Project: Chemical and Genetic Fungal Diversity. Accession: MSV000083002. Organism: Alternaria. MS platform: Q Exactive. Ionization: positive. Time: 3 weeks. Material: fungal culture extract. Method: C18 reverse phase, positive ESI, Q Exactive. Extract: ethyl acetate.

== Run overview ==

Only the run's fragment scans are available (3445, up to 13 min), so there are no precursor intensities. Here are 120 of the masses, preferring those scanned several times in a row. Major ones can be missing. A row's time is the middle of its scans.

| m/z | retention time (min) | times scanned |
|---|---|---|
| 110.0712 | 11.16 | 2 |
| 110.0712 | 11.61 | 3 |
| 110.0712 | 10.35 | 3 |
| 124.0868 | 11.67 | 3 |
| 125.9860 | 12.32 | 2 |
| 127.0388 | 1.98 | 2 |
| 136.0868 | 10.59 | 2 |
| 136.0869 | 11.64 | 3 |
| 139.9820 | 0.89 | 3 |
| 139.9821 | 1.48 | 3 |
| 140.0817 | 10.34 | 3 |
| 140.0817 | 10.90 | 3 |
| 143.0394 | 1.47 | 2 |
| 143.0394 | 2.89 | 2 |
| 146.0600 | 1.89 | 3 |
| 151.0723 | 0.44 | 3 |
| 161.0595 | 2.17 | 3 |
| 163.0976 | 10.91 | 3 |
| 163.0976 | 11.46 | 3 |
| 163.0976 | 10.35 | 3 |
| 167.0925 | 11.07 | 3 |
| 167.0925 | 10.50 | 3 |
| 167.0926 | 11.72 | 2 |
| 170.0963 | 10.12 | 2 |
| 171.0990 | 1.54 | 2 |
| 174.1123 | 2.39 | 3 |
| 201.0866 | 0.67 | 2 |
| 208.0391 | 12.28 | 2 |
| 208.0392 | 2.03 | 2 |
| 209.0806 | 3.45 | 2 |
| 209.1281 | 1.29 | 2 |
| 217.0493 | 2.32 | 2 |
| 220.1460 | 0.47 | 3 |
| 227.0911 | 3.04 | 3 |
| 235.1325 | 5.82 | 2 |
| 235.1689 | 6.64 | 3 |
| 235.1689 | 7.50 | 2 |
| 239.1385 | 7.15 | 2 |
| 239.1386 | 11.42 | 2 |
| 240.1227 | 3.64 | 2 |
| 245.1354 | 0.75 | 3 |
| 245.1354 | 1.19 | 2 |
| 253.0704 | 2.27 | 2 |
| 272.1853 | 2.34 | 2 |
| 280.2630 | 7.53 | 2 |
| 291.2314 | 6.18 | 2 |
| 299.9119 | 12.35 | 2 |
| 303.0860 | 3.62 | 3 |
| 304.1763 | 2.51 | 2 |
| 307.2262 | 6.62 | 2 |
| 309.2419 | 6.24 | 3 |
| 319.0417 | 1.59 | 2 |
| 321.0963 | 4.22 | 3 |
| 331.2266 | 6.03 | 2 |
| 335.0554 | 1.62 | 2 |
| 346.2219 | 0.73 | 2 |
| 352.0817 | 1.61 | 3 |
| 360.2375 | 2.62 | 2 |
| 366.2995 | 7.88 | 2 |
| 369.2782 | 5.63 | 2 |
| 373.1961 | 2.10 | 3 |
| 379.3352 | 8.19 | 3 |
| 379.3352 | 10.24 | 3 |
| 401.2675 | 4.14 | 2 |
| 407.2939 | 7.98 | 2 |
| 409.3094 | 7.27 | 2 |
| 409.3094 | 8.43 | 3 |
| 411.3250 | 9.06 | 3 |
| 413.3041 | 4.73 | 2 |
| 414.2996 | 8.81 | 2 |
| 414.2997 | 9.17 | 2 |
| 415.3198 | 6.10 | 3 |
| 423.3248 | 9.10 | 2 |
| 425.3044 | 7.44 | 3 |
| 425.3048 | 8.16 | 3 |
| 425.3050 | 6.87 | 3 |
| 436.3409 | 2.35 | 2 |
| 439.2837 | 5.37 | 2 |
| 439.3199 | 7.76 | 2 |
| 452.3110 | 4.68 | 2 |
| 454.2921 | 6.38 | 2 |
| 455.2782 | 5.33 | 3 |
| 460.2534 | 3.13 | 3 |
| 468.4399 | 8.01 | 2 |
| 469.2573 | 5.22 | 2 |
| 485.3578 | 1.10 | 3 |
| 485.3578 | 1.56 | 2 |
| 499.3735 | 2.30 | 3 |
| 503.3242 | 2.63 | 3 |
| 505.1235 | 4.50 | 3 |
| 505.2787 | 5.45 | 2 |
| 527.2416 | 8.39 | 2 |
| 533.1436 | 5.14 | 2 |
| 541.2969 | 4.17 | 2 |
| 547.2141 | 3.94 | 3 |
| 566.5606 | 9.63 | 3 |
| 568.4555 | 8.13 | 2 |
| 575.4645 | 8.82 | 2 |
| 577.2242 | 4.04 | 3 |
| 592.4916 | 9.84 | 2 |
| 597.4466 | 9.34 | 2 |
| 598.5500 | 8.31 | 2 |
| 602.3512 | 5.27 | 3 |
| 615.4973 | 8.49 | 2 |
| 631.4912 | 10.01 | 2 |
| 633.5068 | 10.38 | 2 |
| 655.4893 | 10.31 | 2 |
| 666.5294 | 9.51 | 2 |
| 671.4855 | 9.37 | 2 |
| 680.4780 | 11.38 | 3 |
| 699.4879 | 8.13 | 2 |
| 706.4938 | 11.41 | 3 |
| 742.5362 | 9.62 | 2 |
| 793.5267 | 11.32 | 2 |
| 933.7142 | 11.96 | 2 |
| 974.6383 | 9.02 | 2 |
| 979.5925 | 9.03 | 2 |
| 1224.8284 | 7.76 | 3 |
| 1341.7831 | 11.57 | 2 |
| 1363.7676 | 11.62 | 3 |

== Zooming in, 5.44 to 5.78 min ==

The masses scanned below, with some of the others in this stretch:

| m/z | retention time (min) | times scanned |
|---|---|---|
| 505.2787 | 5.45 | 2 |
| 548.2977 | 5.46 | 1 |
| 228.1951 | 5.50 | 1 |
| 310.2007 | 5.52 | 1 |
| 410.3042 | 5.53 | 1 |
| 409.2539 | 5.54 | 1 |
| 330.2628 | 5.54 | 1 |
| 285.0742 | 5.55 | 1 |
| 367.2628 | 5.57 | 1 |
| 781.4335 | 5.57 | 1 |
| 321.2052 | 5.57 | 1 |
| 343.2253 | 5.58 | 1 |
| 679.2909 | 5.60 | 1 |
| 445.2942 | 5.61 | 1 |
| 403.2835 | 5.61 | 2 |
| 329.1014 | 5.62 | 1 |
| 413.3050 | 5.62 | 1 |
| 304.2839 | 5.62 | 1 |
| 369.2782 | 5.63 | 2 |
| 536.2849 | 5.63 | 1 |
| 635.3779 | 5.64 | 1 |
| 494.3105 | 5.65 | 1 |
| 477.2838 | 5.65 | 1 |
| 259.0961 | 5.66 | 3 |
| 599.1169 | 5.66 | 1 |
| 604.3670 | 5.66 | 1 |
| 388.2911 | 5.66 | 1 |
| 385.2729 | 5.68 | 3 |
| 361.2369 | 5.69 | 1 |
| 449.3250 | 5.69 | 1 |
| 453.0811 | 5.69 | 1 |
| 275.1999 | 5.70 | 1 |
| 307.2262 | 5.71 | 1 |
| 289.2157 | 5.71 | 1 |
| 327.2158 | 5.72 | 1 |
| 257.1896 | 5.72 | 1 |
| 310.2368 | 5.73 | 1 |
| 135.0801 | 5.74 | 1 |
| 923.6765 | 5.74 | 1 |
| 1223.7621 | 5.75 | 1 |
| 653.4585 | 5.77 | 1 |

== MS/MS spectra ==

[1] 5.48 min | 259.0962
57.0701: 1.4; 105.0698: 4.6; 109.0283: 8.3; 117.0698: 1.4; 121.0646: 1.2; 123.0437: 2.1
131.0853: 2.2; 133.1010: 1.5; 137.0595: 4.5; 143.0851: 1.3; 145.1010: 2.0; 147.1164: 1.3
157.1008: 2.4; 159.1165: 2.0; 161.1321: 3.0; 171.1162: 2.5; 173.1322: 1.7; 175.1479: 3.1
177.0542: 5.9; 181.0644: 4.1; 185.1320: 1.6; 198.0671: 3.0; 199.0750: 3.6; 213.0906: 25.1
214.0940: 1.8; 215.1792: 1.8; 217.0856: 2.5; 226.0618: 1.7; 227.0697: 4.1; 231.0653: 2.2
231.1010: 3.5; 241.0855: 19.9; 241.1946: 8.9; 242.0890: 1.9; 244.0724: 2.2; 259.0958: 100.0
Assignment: Likely formula C15H14O4 ([M+H]+, ion C15H15O4+). (p = 0.94).
Assigned peaks:
57.0701 C4H9+
105.0698 C8H9+
109.0283 C6H5O2+
117.0698 C9H9+
121.0646 C8H9O+
123.0437 C7H7O2+
131.0853 C10H11+
137.0595 C8H9O2+
143.0851 C11H11+
145.1010 C11H13+
157.1008 C12H13+
159.1165 C12H15+ loss of C3O4
171.1162 C13H15+ loss of C2O4
177.0542 C10H9O3+ loss of C5H6O
181.0644 C13H9O+ loss of C2H6O3
198.0671 C13H10O2+•
199.0750 C13H11O2+ loss of C2H4O2
213.0906 C14H13O2+ loss of CH2O2
217.0856 C13H13O3+ loss of C2H2O
227.0697 C14H11O3+ loss of CH4O
231.0653 C13H11O4+ loss of C2H4
231.1010 C14H15O3+ loss of CO
241.0855 C15H13O3+ loss of H2O
259.0958 precursor

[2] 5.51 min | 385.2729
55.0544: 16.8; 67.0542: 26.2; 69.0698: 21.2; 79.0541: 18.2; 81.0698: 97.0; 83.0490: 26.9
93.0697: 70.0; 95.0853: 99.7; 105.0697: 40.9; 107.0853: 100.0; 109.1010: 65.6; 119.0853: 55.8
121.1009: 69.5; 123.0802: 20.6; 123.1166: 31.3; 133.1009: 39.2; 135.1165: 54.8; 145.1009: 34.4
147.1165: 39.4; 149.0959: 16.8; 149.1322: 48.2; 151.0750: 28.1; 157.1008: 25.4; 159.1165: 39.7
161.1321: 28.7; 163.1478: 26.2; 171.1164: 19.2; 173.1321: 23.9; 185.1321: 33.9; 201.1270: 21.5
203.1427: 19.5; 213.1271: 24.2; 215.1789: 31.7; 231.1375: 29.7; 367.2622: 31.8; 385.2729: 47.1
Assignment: The ion is C25H37O3+. (p = 1.00).
Assigned peaks:
55.0544 C4H7+
67.0542 C5H7+
69.0698 C5H9+
79.0541 C6H7+
81.0698 C6H9+
83.0490 C5H7O+
93.0697 C7H9+
95.0853 C7H11+
105.0697 C8H9+
107.0853 C8H11+
109.1010 C8H13+
119.0853 C9H11+
123.0802 C8H11O+
123.1166 C9H15+
133.1009 C10H13+
135.1165 C10H15+
145.1009 C11H13+
147.1165 C11H15+
149.0959 C10H13O+
149.1322 C11H17+
151.0750 C9H11O2+
157.1008 C12H13+
159.1165 C12H15+
161.1321 C12H17+
163.1478 C12H19+
171.1164 C13H15+
173.1321 C13H17+
185.1321 C14H17+
201.1270 C14H17O+
203.1427 C14H19O+
213.1271 C15H17O+
215.1789 C16H23+
231.1375 C15H19O2+
367.2622 C25H35O2+ loss of H2O
385.2729 precursor

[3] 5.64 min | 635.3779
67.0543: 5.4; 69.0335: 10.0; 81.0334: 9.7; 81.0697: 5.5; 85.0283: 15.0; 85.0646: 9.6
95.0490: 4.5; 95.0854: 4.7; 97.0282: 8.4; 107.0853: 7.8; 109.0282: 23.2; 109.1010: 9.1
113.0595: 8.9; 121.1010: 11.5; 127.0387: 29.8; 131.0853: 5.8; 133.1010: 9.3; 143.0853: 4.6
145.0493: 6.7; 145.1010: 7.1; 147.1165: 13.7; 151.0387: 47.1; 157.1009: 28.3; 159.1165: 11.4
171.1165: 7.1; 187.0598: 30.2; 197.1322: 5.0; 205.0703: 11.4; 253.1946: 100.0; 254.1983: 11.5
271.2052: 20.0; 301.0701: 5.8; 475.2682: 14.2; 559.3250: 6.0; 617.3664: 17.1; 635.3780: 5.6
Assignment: The ion is C35H55O10+. (p = 0.98).
Assigned peaks:
67.0543 C5H7+
69.0335 C4H5O+
81.0334 C5H5O+
81.0697 C6H9+
85.0283 C4H5O2+
85.0646 C5H9O+
95.0490 C6H7O+
95.0854 C7H11+
97.0282 C5H5O2+
107.0853 C8H11+
109.0282 C6H5O2+
109.1010 C8H13+
113.0595 C6H9O2+
127.0387 C6H7O3+
131.0853 C10H11+
133.1010 C10H13+
143.0853 C11H11+
145.0493 C6H9O4+
145.1010 C11H13+
147.1165 C11H15+
151.0387 C8H7O3+
157.1009 C12H13+
159.1165 C12H15+
171.1165 C13H15+
187.0598 C8H11O5+
197.1322 C15H17+
205.0703 C8H13O6+
253.1946 C19H25+
271.2052 C19H27O+
301.0701 C16H13O6+
475.2682 C27H39O7+
559.3250 C32H47O8+ loss of C3H8O2
617.3664 C35H53O9+ loss of H2O
635.3780 precursor

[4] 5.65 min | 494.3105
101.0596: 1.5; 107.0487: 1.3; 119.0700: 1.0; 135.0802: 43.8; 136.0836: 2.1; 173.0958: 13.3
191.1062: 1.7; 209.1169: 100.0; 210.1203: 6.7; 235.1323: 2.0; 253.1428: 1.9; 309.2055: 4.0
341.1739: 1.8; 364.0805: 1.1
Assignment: The ion is C27H44NO7+. (p = 1.00). Class: Benzene and substituted derivatives.
Assigned peaks:
135.0802 C9H11O+
173.0958 C12H13O+
209.1169 C12H17O3+

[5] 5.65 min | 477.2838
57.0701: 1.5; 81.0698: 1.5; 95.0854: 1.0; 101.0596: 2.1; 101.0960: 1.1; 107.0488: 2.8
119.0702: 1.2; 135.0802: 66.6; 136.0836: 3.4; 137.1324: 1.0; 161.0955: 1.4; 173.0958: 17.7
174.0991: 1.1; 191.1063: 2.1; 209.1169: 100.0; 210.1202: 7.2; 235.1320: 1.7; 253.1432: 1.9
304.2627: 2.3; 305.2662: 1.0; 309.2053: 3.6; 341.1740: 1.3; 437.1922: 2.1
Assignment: Likely CCCCOCCOCC(O)COc1ccc(C(C)(C)c2ccc(OCC(O)CO)cc2)cc1 (C27H40O7, [M+H]+). (p = 0.74).
Structure candidates for C27H40O7 [M+H]+, most likely first:
CCCCOCCOCC(O)COc1ccc(C(C)(C)c2ccc(OCC(O)CO)cc2)cc1: 0.74
other: 0.26
Assigned peaks:
135.0802 C9H11O+
173.0958 C12H13O+
209.1169 C12H17O3+ (*C(C)(C)c1ccc(OCC(O)CO)cc1)

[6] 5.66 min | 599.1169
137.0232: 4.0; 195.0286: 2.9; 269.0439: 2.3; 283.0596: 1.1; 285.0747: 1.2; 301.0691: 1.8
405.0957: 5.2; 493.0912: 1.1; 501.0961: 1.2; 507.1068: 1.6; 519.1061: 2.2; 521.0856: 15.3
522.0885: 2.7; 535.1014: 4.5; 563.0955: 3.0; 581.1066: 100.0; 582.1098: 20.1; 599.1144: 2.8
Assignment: Likely formula C32H22O12 ([M+H]+, ion C32H23O12+). (p = 0.95).
Assigned peaks:
137.0232 C7H5O3+
405.0957 C23H17O7+
521.0856 C30H17O9+ loss of C2H6O3
535.1014 C31H19O9+ loss of CH2O2 + H2O
581.1066 C32H21O11+ loss of H2O
599.1144 precursor

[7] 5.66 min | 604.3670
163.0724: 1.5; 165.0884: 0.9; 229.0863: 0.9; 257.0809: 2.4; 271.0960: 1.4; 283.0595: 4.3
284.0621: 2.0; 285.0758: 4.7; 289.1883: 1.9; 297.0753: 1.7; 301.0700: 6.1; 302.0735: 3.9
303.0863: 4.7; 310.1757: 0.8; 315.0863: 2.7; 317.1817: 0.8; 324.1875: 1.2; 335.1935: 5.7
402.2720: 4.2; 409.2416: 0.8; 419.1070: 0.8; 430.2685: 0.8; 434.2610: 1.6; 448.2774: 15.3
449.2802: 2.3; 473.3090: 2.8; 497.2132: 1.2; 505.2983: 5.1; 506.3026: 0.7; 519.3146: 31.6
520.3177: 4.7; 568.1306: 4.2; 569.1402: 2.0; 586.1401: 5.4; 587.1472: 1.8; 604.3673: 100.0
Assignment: Best ion formula, uncertain: C29H51N5NaO7+. (p = 0.77).
Assigned peaks:
163.0724 C8H12NaO2+
289.1883 C15H26N2NaO2+
335.1935 C16H28N2NaO4+
473.3090 C24H42N4NaO4+
505.2983 C24H42N4NaO6+ loss of C5H9NO
519.3146 C25H44N4NaO6+ loss of C4H7NO
604.3673 precursor

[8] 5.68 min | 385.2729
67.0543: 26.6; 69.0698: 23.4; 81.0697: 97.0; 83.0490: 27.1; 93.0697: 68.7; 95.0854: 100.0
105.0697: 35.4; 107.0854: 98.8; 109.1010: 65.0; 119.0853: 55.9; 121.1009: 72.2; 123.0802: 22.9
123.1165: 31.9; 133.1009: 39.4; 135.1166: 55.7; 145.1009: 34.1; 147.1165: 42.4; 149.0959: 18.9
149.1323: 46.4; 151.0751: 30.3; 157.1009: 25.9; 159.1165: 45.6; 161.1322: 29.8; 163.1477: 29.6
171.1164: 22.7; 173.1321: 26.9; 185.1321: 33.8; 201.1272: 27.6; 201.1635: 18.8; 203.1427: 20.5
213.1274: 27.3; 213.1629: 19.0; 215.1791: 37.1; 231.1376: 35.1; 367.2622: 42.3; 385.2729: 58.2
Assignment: The ion is C25H37O3+. (p = 1.00).
Assigned peaks:
67.0543 C5H7+
69.0698 C5H9+
81.0697 C6H9+
83.0490 C5H7O+
93.0697 C7H9+
95.0854 C7H11+
105.0697 C8H9+
107.0854 C8H11+
109.1010 C8H13+
119.0853 C9H11+
123.0802 C8H11O+
123.1165 C9H15+
133.1009 C10H13+
135.1166 C10H15+
145.1009 C11H13+
147.1165 C11H15+
149.0959 C10H13O+
149.1323 C11H17+
151.0751 C9H11O2+
157.1009 C12H13+
159.1165 C12H15+
161.1322 C12H17+
163.1477 C12H19+
171.1164 C13H15+
173.1321 C13H17+
185.1321 C14H17+
201.1272 C14H17O+
201.1635 C15H21+
203.1427 C14H19O+
213.1274 C15H17O+
213.1629 C16H21+
215.1791 C16H23+
231.1376 C15H19O2+
367.2622 C25H35O2+ loss of H2O
385.2729 precursor

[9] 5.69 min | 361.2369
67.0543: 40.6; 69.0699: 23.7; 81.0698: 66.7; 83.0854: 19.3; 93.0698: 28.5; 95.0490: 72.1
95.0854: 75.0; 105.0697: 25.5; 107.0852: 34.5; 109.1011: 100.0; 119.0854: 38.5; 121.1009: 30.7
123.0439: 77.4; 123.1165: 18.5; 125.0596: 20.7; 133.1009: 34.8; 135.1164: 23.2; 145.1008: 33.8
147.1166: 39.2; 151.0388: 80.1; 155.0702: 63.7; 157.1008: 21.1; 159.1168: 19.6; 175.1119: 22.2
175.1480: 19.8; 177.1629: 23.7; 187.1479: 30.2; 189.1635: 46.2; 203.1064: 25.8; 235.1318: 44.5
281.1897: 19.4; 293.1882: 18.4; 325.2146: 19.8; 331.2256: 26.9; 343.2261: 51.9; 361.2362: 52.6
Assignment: The ion is C22H33O4+. (p = 1.00). Class: Prenol lipids.
Assigned peaks:
67.0543 C5H7+
69.0699 C5H9+
81.0698 C6H9+
83.0854 C6H11+
93.0698 C7H9+
95.0490 C6H7O+
95.0854 C7H11+
105.0697 C8H9+
107.0852 C8H11+
109.1011 C8H13+
119.0854 C9H11+
123.0439 C7H7O2+
123.1165 C9H15+
125.0596 C7H9O2+
133.1009 C10H13+
135.1164 C10H15+
145.1008 C11H13+
147.1166 C11H15+
151.0388 C8H7O3+
155.0702 C8H11O3+
157.1008 C12H13+
159.1168 C12H15+
175.1119 C12H15O+
175.1480 C13H19+
177.1629 C13H21+
187.1479 C14H19+
189.1635 C14H21+
203.1064 C13H15O2+
235.1318 C14H19O3+
281.1897 C20H25O+
325.2146 C22H29O2+ loss of 2 H2O
331.2256 C21H31O3+ loss of CH2O
343.2261 C22H31O3+ loss of H2O
361.2362 precursor

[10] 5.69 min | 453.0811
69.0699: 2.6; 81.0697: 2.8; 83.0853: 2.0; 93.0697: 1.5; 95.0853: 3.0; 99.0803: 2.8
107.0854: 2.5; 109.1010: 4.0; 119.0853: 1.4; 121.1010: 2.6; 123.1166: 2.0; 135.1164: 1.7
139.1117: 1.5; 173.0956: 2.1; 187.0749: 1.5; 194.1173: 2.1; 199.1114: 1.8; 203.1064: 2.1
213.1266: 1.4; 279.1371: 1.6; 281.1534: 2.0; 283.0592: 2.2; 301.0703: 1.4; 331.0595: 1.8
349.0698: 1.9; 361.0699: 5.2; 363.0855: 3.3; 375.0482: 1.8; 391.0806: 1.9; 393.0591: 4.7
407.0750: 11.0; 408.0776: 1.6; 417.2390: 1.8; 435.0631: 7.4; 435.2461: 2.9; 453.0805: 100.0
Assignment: Best ion formula, uncertain: C23H17O10+.

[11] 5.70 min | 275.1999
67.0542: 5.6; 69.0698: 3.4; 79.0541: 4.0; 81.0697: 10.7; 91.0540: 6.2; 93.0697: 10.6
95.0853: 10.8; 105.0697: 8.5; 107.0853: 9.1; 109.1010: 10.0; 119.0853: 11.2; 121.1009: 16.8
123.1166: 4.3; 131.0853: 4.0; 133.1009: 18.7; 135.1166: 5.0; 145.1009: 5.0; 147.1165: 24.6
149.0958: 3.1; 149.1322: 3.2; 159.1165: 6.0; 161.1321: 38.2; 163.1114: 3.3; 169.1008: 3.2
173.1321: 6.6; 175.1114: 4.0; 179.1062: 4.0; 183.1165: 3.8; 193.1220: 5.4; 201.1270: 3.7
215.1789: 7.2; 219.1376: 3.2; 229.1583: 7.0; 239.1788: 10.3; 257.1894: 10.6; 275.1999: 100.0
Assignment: The ion is C18H27O2+. (p = 1.00). Class: Fatty Acyls.
Assigned peaks:
67.0542 C5H7+
69.0698 C5H9+
79.0541 C6H7+
81.0697 C6H9+
91.0540 C7H7+
93.0697 C7H9+
95.0853 C7H11+
105.0697 C8H9+
107.0853 C8H11+
109.1010 C8H13+
119.0853 C9H11+
123.1166 C9H15+
131.0853 C10H11+
133.1009 C10H13+
135.1166 C10H15+
145.1009 C11H13+
147.1165 C11H15+
149.0958 C10H13O+
149.1322 C11H17+
159.1165 C12H15+
161.1321 C12H17+
163.1114 C11H15O+
173.1321 C13H17+
175.1114 C12H15O+
179.1062 C11H15O2+ loss of C7H12
193.1220 C12H17O2+ loss of C6H10
201.1270 C14H17O+ loss of C4H10O
215.1789 C16H23+ loss of C2H4O2
219.1376 C14H19O2+ loss of C4H8
229.1583 C16H21O+ loss of C2H6O
239.1788 C18H23+ loss of 2 H2O
257.1894 C18H25O+ loss of H2O
275.1999 precursor

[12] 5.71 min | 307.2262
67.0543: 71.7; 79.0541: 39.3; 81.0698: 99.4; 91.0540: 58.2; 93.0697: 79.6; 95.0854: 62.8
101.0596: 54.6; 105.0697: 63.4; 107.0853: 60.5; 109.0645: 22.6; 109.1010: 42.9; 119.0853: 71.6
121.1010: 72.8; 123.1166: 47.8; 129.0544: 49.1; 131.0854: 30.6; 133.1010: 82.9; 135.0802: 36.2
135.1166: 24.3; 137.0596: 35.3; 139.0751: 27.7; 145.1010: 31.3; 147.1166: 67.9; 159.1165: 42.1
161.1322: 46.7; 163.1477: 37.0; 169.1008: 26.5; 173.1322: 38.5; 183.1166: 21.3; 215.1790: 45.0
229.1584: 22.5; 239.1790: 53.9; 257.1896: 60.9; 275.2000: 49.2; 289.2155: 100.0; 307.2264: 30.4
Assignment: The ion is C19H31O3+. (p = 1.00).
Assigned peaks:
67.0543 C5H7+
79.0541 C6H7+
81.0698 C6H9+
91.0540 C7H7+
93.0697 C7H9+
95.0854 C7H11+
101.0596 C5H9O2+
105.0697 C8H9+
107.0853 C8H11+
109.0645 C7H9O+
109.1010 C8H13+
119.0853 C9H11+
123.1166 C9H15+
129.0544 C6H9O3+
131.0854 C10H11+
133.1010 C10H13+
135.0802 C9H11O+
135.1166 C10H15+
137.0596 C8H9O2+
139.0751 C8H11O2+
145.1010 C11H13+
147.1166 C11H15+
159.1165 C12H15+
161.1322 C12H17+
163.1477 C12H19+
173.1322 C13H17+
215.1790 C16H23+ loss of C3H8O3
229.1584 C16H21O+
239.1790 C18H23+
257.1896 C18H25O+
275.2000 C18H27O2+ loss of CH4O
289.2155 C19H29O2+ loss of H2O
307.2264 precursor

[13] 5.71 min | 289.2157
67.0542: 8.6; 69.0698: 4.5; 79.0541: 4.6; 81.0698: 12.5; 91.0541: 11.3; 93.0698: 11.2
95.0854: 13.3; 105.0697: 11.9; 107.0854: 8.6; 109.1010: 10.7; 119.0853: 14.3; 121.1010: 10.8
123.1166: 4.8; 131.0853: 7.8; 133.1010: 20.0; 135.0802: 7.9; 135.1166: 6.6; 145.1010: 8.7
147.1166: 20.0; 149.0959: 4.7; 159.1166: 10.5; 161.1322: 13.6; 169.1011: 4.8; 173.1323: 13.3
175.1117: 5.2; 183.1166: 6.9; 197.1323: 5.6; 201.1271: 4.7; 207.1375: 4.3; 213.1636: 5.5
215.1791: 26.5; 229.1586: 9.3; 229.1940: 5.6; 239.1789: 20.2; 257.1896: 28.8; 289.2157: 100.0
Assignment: The ion is C19H29O2+. (p = 1.00).
Assigned peaks:
67.0542 C5H7+
69.0698 C5H9+
79.0541 C6H7+
81.0698 C6H9+
91.0541 C7H7+
93.0698 C7H9+
95.0854 C7H11+
105.0697 C8H9+
107.0854 C8H11+
109.1010 C8H13+
119.0853 C9H11+
123.1166 C9H15+
131.0853 C10H11+
133.1010 C10H13+
135.0802 C9H11O+
135.1166 C10H15+
145.1010 C11H13+
147.1166 C11H15+
149.0959 C10H13O+
159.1166 C12H15+
161.1322 C12H17+
173.1323 C13H17+
175.1117 C12H15O+
201.1271 C14H17O+ loss of C5H12O
207.1375 C13H19O2+ loss of C6H10
213.1636 C16H21+ loss of C3H8O2
215.1791 C16H23+ loss of C3H6O2
229.1586 C16H21O+ loss of C3H8O
229.1940 C17H25+ loss of C2H4O2
239.1789 C18H23+
257.1896 C18H25O+ loss of CH4O
289.2157 precursor

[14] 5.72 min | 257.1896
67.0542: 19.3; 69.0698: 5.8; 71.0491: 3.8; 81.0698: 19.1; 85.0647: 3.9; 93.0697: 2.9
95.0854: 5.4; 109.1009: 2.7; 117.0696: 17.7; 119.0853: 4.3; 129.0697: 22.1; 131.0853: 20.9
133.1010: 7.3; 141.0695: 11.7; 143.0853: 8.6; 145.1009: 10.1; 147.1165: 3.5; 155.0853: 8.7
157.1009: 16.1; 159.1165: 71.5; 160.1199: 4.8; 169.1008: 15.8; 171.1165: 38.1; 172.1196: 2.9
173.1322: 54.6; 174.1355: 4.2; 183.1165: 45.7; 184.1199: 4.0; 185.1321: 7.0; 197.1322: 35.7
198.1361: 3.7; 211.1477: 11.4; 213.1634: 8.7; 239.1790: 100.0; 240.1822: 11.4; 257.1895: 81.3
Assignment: The ion is C18H25O+. (p = 1.00).
Assigned peaks:
67.0542 C5H7+
69.0698 C5H9+
81.0698 C6H9+
95.0854 C7H11+
117.0696 C9H9+
119.0853 C9H11+
129.0697 C10H9+
131.0853 C10H11+
133.1010 C10H13+
141.0695 C11H9+
143.0853 C11H11+
145.1009 C11H13+
155.0853 C12H11+
157.1009 C12H13+
159.1165 C12H15+ loss of C6H10O
169.1008 C13H13+ loss of C5H12O
171.1165 C13H15+ loss of C5H10O
173.1322 C13H17+ loss of C5H8O
183.1165 C14H15+ loss of C4H10O
185.1321 C14H17+ loss of C4H8O
197.1322 C15H17+ loss of C3H8O
211.1477 C16H19+ loss of C2H6O
213.1634 C16H21+ loss of C2H4O
239.1790 C18H23+ loss of H2O
257.1895 precursor

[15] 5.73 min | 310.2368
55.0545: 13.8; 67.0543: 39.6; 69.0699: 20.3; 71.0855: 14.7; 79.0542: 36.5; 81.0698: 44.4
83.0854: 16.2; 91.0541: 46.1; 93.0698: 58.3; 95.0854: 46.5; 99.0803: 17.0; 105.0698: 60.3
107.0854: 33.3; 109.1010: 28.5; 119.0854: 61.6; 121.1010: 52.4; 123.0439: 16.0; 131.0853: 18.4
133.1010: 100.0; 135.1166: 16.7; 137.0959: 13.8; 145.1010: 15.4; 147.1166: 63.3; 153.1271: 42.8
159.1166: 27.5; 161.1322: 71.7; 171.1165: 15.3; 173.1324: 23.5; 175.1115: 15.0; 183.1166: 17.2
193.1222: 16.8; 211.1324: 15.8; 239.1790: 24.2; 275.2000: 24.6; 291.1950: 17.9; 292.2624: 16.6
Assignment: The ion is C18H32NO3+. (p = 1.00).
Assigned peaks:
55.0545 C4H7+
67.0543 C5H7+
69.0699 C5H9+
71.0855 C5H11+
79.0542 C6H7+
81.0698 C6H9+
83.0854 C6H11+
91.0541 C7H7+
93.0698 C7H9+
95.0854 C7H11+
99.0803 C6H11O+
105.0698 C8H9+
107.0854 C8H11+
109.1010 C8H13+
119.0854 C9H11+
123.0439 C7H7O2+
131.0853 C10H11+
133.1010 C10H13+
135.1166 C10H15+
137.0959 C9H13O+
145.1010 C11H13+
147.1166 C11H15+
153.1271 C10H17O+
159.1166 C12H15+
161.1322 C12H17+
193.1222 C12H17O2+
211.1324 C12H19O3+ loss of C6H13N
239.1790 C18H23+
275.2000 C18H27O2+ loss of H2O + NH3

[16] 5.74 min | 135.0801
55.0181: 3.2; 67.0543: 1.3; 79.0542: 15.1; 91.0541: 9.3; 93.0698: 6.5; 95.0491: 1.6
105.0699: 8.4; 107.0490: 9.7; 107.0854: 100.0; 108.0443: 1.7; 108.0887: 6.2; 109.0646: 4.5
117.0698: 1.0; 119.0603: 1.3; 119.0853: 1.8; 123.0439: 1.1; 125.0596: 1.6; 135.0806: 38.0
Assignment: The ion is C9H11O+. (p = 1.00). Class: Benzene and substituted derivatives.
Assigned peaks:
79.0542 C6H7+ loss of C3H4O
91.0541 C7H7+ loss of C2H4O
93.0698 C7H9+ loss of C2H2O
105.0699 C8H9+ loss of CH2O
107.0490 C7H7O+ loss of C2H4
107.0854 C8H11+ loss of CO
109.0646 C7H9O+ loss of C2H2
135.0806 precursor

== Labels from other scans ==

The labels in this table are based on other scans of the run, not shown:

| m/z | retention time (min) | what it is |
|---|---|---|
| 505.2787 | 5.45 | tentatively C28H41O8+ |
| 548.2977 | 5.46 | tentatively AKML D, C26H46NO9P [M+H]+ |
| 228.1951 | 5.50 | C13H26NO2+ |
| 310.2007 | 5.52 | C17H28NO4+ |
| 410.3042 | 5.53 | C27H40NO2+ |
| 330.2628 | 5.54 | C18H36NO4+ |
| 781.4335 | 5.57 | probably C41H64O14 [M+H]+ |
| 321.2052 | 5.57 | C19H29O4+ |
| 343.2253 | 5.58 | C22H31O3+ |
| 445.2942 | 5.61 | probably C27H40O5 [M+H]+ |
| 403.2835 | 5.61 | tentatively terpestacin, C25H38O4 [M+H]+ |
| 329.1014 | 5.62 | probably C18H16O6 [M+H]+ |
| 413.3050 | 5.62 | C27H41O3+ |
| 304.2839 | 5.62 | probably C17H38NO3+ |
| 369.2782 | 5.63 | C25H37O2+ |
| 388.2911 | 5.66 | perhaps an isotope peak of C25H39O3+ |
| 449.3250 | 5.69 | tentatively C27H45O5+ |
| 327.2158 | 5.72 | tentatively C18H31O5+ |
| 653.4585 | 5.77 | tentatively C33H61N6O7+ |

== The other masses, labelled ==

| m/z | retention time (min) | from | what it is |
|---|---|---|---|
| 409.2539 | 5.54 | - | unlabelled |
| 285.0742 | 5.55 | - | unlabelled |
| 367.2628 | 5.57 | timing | probably [M+H-2H2O]+ of the molecule that gives 403.2835 (tentatively terpestacin) |
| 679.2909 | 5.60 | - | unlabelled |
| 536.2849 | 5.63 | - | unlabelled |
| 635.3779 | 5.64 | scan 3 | C35H55O10+ |
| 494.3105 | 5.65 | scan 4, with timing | probably [M+NH4]+ of the molecule that gives 477.2838 (C27H40O7), usually a lab contaminant |
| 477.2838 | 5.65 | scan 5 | likely CCCCOCCOCC(O)COc1ccc(C(C)(C)c2ccc(OCC(O)CO)cc2)cc1, C27H40O7 [M+H]+, usually a lab contaminant |
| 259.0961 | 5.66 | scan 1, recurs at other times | probably C15H14O4 [M+H]+ (perhaps background, or a peak's tail) |
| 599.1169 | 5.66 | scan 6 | probably C32H22O12 [M+H]+ |
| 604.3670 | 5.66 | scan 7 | tentatively C29H51N5NaO7+ |
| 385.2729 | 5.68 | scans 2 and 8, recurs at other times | C25H37O3+ (perhaps background, or a peak's tail) |
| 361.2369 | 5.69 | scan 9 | C22H33O4+ |
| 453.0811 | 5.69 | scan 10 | tentatively C23H17O10+ |
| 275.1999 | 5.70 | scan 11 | C18H27O2+ |
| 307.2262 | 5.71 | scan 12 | C19H31O3+ |
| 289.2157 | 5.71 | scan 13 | C19H29O2+ |
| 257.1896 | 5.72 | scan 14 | C18H25O+ |
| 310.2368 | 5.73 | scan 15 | C18H32NO3+ |
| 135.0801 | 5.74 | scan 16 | C9H11O+ |
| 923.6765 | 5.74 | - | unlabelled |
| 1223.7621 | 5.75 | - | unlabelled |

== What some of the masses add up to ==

- At 5.61 min, 2 masses probably come from one molecule, tentatively terpestacin (C25H38O4): 403.2835 [M+H]+ and 367.2628 [M+H-2H2O]+.
- At 5.65 min, 2 masses probably come from one molecule, likely CCCCOCCOCC(O)COc1ccc(C(C)(C)c2ccc(OCC(O)CO)cc2)cc1 (C27H40O7), usually a lab contaminant: 477.2838 [M+H]+ and 494.3105 [M+NH4]+.